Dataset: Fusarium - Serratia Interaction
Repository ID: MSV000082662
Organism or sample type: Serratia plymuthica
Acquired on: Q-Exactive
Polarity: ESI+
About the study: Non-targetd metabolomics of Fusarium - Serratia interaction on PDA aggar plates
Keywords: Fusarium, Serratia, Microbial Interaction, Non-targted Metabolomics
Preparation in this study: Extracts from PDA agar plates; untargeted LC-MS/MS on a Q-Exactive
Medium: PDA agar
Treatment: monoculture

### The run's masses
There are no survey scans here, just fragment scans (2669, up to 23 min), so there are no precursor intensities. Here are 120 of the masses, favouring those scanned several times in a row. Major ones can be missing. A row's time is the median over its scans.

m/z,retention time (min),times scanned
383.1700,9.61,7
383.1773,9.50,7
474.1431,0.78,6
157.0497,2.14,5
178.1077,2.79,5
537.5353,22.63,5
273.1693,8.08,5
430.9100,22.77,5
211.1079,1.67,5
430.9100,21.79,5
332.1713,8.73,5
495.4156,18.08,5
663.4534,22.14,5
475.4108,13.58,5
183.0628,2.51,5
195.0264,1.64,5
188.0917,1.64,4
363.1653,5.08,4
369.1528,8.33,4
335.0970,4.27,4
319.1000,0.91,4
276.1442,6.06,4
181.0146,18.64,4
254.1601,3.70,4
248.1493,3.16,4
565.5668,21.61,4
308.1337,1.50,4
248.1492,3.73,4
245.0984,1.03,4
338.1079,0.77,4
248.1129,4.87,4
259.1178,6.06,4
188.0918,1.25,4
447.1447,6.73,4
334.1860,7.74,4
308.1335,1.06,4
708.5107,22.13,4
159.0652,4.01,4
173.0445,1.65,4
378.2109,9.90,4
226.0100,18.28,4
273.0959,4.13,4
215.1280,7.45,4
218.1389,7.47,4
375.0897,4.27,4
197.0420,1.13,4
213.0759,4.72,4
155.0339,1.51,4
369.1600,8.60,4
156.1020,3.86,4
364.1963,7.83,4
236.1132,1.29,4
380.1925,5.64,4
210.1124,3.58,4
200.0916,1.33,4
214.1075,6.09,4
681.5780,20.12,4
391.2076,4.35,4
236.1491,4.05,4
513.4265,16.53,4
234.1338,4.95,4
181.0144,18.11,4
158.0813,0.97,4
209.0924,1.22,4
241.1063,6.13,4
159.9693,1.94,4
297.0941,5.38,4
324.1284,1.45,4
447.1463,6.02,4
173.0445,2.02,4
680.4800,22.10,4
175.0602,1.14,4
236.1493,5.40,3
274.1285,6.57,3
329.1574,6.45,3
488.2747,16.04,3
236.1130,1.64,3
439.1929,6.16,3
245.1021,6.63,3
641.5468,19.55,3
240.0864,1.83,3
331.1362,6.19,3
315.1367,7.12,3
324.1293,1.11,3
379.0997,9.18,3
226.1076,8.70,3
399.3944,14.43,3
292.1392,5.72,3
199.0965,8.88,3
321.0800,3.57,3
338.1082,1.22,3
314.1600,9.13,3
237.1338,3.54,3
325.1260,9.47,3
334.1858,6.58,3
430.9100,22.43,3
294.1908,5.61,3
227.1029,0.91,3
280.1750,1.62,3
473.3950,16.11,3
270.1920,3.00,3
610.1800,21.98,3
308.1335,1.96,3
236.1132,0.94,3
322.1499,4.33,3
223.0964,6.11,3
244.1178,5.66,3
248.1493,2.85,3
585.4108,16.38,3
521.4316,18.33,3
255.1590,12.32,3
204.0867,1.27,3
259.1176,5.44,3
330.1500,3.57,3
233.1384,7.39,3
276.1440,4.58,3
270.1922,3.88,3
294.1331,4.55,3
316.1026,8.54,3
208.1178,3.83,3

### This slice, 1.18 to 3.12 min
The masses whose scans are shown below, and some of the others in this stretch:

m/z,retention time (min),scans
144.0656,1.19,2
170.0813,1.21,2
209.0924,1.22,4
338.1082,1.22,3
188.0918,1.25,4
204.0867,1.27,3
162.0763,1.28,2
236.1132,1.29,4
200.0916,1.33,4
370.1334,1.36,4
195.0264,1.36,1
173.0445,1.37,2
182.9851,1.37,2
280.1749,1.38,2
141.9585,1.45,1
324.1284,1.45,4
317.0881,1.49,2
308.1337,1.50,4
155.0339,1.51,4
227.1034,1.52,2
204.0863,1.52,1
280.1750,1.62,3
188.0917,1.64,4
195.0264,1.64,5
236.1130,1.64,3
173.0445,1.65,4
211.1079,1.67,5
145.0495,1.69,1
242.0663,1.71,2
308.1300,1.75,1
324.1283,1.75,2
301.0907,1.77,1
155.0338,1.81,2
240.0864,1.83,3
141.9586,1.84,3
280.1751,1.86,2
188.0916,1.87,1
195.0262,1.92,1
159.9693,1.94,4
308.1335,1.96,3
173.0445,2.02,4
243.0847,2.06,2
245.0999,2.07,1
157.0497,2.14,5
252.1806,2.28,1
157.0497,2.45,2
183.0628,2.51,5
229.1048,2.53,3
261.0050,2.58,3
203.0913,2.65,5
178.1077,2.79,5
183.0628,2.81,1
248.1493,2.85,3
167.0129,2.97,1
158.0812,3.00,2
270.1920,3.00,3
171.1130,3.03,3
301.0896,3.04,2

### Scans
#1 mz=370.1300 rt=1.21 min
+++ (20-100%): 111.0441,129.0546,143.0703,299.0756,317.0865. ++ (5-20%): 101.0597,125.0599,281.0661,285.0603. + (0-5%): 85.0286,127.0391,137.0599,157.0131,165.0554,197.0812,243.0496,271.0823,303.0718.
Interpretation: Small ions: 143.0703 C7H11O3+, 129.0546 C6H9O3+, 125.0599 C7H9O2+, 111.0441 C6H7O2+.

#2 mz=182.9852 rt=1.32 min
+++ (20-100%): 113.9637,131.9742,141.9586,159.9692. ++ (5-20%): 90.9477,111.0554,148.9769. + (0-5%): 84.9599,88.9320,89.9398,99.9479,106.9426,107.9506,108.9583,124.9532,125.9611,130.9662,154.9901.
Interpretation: Reads as inorganic or metal-containing ion. Confidence 0.80.

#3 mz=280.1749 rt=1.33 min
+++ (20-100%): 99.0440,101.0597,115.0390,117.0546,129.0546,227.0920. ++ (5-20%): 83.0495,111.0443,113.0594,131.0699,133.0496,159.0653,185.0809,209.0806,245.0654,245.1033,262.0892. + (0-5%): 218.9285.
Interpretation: Small ions: 117.0546 C5H9O3+, 101.0597 C5H9O2+, 83.0495 C5H7O+.

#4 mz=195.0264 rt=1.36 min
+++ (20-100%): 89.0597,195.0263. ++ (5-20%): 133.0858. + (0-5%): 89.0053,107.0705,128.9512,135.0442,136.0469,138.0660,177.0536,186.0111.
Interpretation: Ion formula C7H8NaO5+; adduct and structure open. This ion alone may not settle the call.

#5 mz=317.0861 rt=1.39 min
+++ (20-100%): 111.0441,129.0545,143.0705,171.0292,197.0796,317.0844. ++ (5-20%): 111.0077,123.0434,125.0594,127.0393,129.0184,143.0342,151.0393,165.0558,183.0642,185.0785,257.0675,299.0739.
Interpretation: Precursor loses C6H10O4 to 171.0292. Small ions: 171.0292 C7H7O5+, 143.0705 C7H11O3+, 127.0393 C6H7O3+, 111.0441 C6H7O2+, 111.0077 C5H3O3+.

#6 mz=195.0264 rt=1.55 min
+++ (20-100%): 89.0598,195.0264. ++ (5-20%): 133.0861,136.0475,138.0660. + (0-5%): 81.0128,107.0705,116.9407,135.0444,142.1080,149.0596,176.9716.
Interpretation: Ion formula C7H8NaO5+; adduct and structure open. This ion alone may not settle the call.

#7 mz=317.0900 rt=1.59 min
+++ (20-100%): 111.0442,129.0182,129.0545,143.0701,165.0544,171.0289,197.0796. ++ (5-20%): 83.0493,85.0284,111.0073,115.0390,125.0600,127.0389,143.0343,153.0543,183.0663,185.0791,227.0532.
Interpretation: Small ions: 125.0600 C7H9O2+, 115.0390 C5H7O3+, 111.0442 C6H7O2+, 111.0073 C5H3O3+, 85.0284 C4H5O2+, 83.0493 C5H7O+.

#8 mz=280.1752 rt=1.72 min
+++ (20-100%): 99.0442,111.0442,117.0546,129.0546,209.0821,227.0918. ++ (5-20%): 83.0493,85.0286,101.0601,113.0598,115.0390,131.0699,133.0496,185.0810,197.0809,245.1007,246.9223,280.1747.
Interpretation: Small ions: 117.0546 C5H9O3+, 101.0601 C5H9O2+. Formula candidates: C12H26NO6+, score 0.30.

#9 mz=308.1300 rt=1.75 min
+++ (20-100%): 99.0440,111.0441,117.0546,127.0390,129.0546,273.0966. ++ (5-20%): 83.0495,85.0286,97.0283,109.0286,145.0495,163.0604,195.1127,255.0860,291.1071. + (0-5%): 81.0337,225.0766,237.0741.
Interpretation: Small ions: 127.0390 C6H7O3+, 117.0546 C5H9O3+, 111.0441 C6H7O2+, 109.0286 C6H5O2+, 99.0440 C5H7O2+, 85.0286 C4H5O2+, 83.0495 C5H7O+.

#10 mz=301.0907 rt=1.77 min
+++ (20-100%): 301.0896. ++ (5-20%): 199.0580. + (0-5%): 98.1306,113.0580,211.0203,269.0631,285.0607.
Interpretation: Formula candidates: C11H18NaO8+, score 0.13.

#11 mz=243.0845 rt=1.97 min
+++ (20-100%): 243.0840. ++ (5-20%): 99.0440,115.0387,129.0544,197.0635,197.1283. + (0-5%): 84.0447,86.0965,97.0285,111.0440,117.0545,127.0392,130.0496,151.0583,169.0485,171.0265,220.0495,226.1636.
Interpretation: Small ions: 117.0545 C5H9O3+, 115.0387 C5H7O3+, 97.0285 C5H5O2+, 84.0447 C4H6NO+.

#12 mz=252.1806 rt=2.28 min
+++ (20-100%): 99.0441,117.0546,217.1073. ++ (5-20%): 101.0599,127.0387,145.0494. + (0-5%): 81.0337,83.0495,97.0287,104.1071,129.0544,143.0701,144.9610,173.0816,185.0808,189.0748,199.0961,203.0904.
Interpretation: No confident match or formula.

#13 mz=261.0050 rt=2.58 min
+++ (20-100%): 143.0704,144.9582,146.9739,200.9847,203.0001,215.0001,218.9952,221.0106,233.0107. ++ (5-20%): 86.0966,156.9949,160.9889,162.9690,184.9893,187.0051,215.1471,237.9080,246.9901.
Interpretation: Likely iron adduct ion: FeC8H13O6+. Confidence 0.88.

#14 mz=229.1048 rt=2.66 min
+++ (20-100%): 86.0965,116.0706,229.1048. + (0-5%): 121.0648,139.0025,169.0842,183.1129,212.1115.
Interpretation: Small ions: 86.0965 C5H12N+.

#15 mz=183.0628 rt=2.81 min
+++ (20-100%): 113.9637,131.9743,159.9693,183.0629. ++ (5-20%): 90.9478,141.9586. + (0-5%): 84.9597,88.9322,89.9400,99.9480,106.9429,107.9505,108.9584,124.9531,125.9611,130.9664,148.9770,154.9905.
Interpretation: Tentative composition C7H12NaO4+. Some main peaks are unassigned, so the spectrum may be mixed.

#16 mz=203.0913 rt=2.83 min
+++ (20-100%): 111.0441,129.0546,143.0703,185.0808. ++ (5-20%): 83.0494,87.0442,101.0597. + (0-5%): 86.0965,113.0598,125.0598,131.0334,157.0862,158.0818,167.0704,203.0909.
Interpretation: Ion formula C9H15O5+; adduct and structure open. Confidence 1.00.
Assigned peaks: 203.0909 C9H15O5+ (precursor); 185.0808 C9H13O4+ loss of H2O; 143.0703 C7H11O3+ loss of C2H4O2; 129.0546 C6H9O3+ loss of C3H6O2; 111.0441 C6H7O2+ loss of C3H8O3; 101.0597 C5H9O2+; 87.0442 C4H7O2+; 83.0494 C5H7O+

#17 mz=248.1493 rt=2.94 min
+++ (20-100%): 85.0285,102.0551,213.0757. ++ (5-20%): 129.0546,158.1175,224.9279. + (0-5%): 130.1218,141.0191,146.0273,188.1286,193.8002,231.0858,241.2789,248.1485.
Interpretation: Likely formula C11H21NO5 ([M+H]+, ion C11H22NO5+). Confidence 0.72.
Assigned peaks: 248.1485 C11H22NO5+ (precursor); 158.1175 C8H16NO2+ loss of C3H6O3; 129.0546 C6H9O3+; 102.0551 C4H8NO2+; 85.0285 C4H5O2+

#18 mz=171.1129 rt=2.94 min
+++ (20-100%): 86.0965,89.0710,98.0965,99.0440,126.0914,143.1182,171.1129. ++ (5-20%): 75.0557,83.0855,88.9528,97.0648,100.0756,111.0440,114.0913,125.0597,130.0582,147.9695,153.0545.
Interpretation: Likely formula C8H14N2O2 ([M+H]+, ion C8H15N2O2+). Confidence 0.84.
Assigned peaks: 171.1129 C8H15N2O2+ (precursor); 143.1182 C7H15N2O+ loss of CO; 126.0914 C7H12NO+ loss of CH3NO; 125.0597 C7H9O2+ loss of CH6N2; 114.0913 C6H12NO+ loss of C2H3NO; 111.0440 C6H7O2+ loss of C2H8N2; 100.0756 C5H10NO+ loss of C3H5NO; 99.0440 C5H7O2+ loss of C3H8N2; 98.0965 C6H12N+ loss of C2H3NO2; 97.0648 C6H9O+ loss of C2H6N2O; 89.0710 C3H9N2O+ loss of C5H6O; 86.0965 C5H12N+ loss of C3H3NO2; 83.0855 C6H11+ loss of C2H4N2O2; 75.0557 C2H7N2O+ loss of C6H8O

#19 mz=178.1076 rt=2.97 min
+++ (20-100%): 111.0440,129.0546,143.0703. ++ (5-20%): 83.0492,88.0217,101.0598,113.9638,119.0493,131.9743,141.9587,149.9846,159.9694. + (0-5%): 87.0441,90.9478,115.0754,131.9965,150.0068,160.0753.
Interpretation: Likely formula C7H12O4 ([M+NH4]+, ion C7H16NO4+). Confidence 0.99.
Structure candidates for C7H12O4 [M+NH4]+, most likely first: Methyl hexanedioate, COC(=O)CCCCC(=O)O: 0.36; pimelic acid, O=C(O)CCCCCC(=O)O: 0.05; not listed: 0.59
Assigned peaks: 143.0703 C7H11O3+ loss of H2O + NH3; 129.0546 C6H9O3+; 111.0440 C6H7O2+; 101.0598 C5H9O2+ loss of C2H7NO2; 83.0492 C5H7O+

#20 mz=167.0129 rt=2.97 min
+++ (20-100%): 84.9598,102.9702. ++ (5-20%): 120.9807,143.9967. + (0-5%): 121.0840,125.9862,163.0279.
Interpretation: Reads as inorganic or metal-containing ion. Confidence 0.80.

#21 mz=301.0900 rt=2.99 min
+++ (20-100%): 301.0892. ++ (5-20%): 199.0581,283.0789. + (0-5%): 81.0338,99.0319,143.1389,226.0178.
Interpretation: Likely formula C11H18O8 ([M+Na]+, ion C11H18NaO8+). A better scan would help confirm this. Confidence 0.90.
Assigned peaks: 301.0892 C11H18NaO8+ (precursor); 283.0789 C11H16NaO7+ loss of H2O; 199.0581 C7H12NaO5+; 81.0338 C5H5O+

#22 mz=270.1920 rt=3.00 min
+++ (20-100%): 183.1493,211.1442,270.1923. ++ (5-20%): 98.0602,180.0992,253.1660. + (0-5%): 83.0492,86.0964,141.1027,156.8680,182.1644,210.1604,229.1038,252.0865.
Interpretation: Tentatively cyclo(L-Leu-Arg), CC(C)CC1NC(=O)C(CCCNC(=N)N)NC1=O or a related isomer (C12H23N5O2, [M+H]+). Confidence 0.51. Class: Carboxylic acids and derivatives.
Structure candidates for C12H23N5O2 [M+H]+, most likely first: cyclo(L-Leu-Arg), CC(C)CC1NC(=O)C(CCCNC(=N)N)NC1=O: 0.36; CCC(C)C1NC(=O)C(CCCNC(=N)N)NC1=O (in silico): 0.08; not listed: 0.56
Assigned peaks: 270.1923 C12H24N5O2+ (precursor); 253.1660 C12H21N4O2+ loss of NH3; 211.1442 C11H19N2O2+ loss of CH5N3; 183.1493 C10H19N2O+ loss of C2H5N3O; 98.0602 C5H8NO+

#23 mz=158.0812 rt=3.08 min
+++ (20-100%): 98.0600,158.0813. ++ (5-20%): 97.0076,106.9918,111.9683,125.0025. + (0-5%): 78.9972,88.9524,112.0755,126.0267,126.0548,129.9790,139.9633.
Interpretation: Ion formula C7H12NO3+; adduct and structure open. Confidence 0.99.
Assigned peaks: 158.0813 C7H12NO3+ (precursor); 98.0600 C5H8NO+ loss of C2H4O2

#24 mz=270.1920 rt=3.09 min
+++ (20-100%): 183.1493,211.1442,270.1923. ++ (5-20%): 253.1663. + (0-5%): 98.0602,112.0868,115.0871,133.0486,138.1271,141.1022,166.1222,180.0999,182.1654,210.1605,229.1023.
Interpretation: Tentatively cyclo(L-Leu-Arg), CC(C)CC1NC(=O)C(CCCNC(=N)N)NC1=O or a related isomer (C12H23N5O2, [M+H]+). Confidence 0.51. Class: Carboxylic acids and derivatives.
Structure candidates for C12H23N5O2 [M+H]+, most likely first: cyclo(L-Leu-Arg), CC(C)CC1NC(=O)C(CCCNC(=N)N)NC1=O: 0.36; CCC(C)C1NC(=O)C(CCCNC(=N)N)NC1=O (in silico): 0.08; not listed: 0.56
Assigned peaks: 270.1923 C12H24N5O2+ (precursor); 253.1663 C12H21N4O2+ loss of NH3; 211.1442 C11H19N2O2+ loss of CH5N3; 183.1493 C10H19N2O+ loss of C2H5N3O; 98.0602 C5H8NO+

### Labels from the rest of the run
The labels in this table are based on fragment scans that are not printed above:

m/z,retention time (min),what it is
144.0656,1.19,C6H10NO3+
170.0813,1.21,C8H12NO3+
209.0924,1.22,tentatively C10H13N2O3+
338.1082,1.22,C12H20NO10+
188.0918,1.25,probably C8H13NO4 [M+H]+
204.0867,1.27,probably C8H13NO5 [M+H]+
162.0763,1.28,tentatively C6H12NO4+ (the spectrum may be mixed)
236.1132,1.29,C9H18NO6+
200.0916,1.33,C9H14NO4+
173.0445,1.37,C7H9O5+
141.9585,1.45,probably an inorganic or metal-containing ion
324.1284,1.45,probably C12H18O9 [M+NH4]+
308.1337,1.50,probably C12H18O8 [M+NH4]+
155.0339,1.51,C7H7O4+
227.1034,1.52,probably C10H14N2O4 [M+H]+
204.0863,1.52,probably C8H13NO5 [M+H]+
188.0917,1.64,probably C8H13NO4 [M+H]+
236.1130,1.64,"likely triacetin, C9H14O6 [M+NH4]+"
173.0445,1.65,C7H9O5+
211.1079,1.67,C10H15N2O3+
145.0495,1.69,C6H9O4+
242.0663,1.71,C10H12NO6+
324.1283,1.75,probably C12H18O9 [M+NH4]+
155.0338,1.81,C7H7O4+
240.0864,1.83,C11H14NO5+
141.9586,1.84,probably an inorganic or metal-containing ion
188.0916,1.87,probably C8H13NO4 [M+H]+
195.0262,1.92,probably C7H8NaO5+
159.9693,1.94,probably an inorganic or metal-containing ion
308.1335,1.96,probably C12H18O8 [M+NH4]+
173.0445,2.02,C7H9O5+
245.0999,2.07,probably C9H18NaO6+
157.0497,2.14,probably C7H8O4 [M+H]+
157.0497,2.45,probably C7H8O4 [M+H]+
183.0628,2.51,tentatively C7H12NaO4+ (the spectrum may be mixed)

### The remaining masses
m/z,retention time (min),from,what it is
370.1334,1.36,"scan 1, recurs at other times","no label (perhaps background, or a peak's tail)"
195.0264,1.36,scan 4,probably C7H8NaO5+
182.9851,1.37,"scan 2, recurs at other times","probably an inorganic or metal-containing ion (perhaps background, or a peak's tail)"
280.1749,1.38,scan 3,no label
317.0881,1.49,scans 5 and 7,no label
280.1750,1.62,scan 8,no label
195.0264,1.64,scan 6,probably C7H8NaO5+
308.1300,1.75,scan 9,no label
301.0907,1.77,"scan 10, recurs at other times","no label (perhaps background, or a peak's tail)"
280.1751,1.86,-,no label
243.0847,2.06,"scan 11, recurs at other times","no label (perhaps background, or a peak's tail)"
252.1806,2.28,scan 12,no label
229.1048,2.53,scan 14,no label
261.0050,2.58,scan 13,probably an iron adduct ion
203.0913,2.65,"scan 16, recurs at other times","C9H15O5+ (perhaps background, or a peak's tail)"
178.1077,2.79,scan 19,probably C7H12O4 [M+NH4]+
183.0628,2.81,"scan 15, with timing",probably [M+Na]+ of the molecule that gives 178.1077 (C7H12O4)
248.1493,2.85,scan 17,probably C11H21NO5 [M+H]+
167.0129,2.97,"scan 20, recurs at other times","probably an inorganic or metal-containing ion (perhaps background, or a peak's tail)"
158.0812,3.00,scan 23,C7H12NO3+
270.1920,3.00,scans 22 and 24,"tentatively cyclo(L-Leu-Arg) or an isomer, C12H23N5O2 [M+H]+"
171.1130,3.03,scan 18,probably C8H14N2O2 [M+H]+
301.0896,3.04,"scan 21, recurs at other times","probably C11H18O8 [M+Na]+ (perhaps background, or a peak's tail)"

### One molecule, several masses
- At 2.79 min, 2 masses probably come from one molecule, C7H12O4: 178.1077 [M+NH4]+ and 183.0628 [M+Na]+.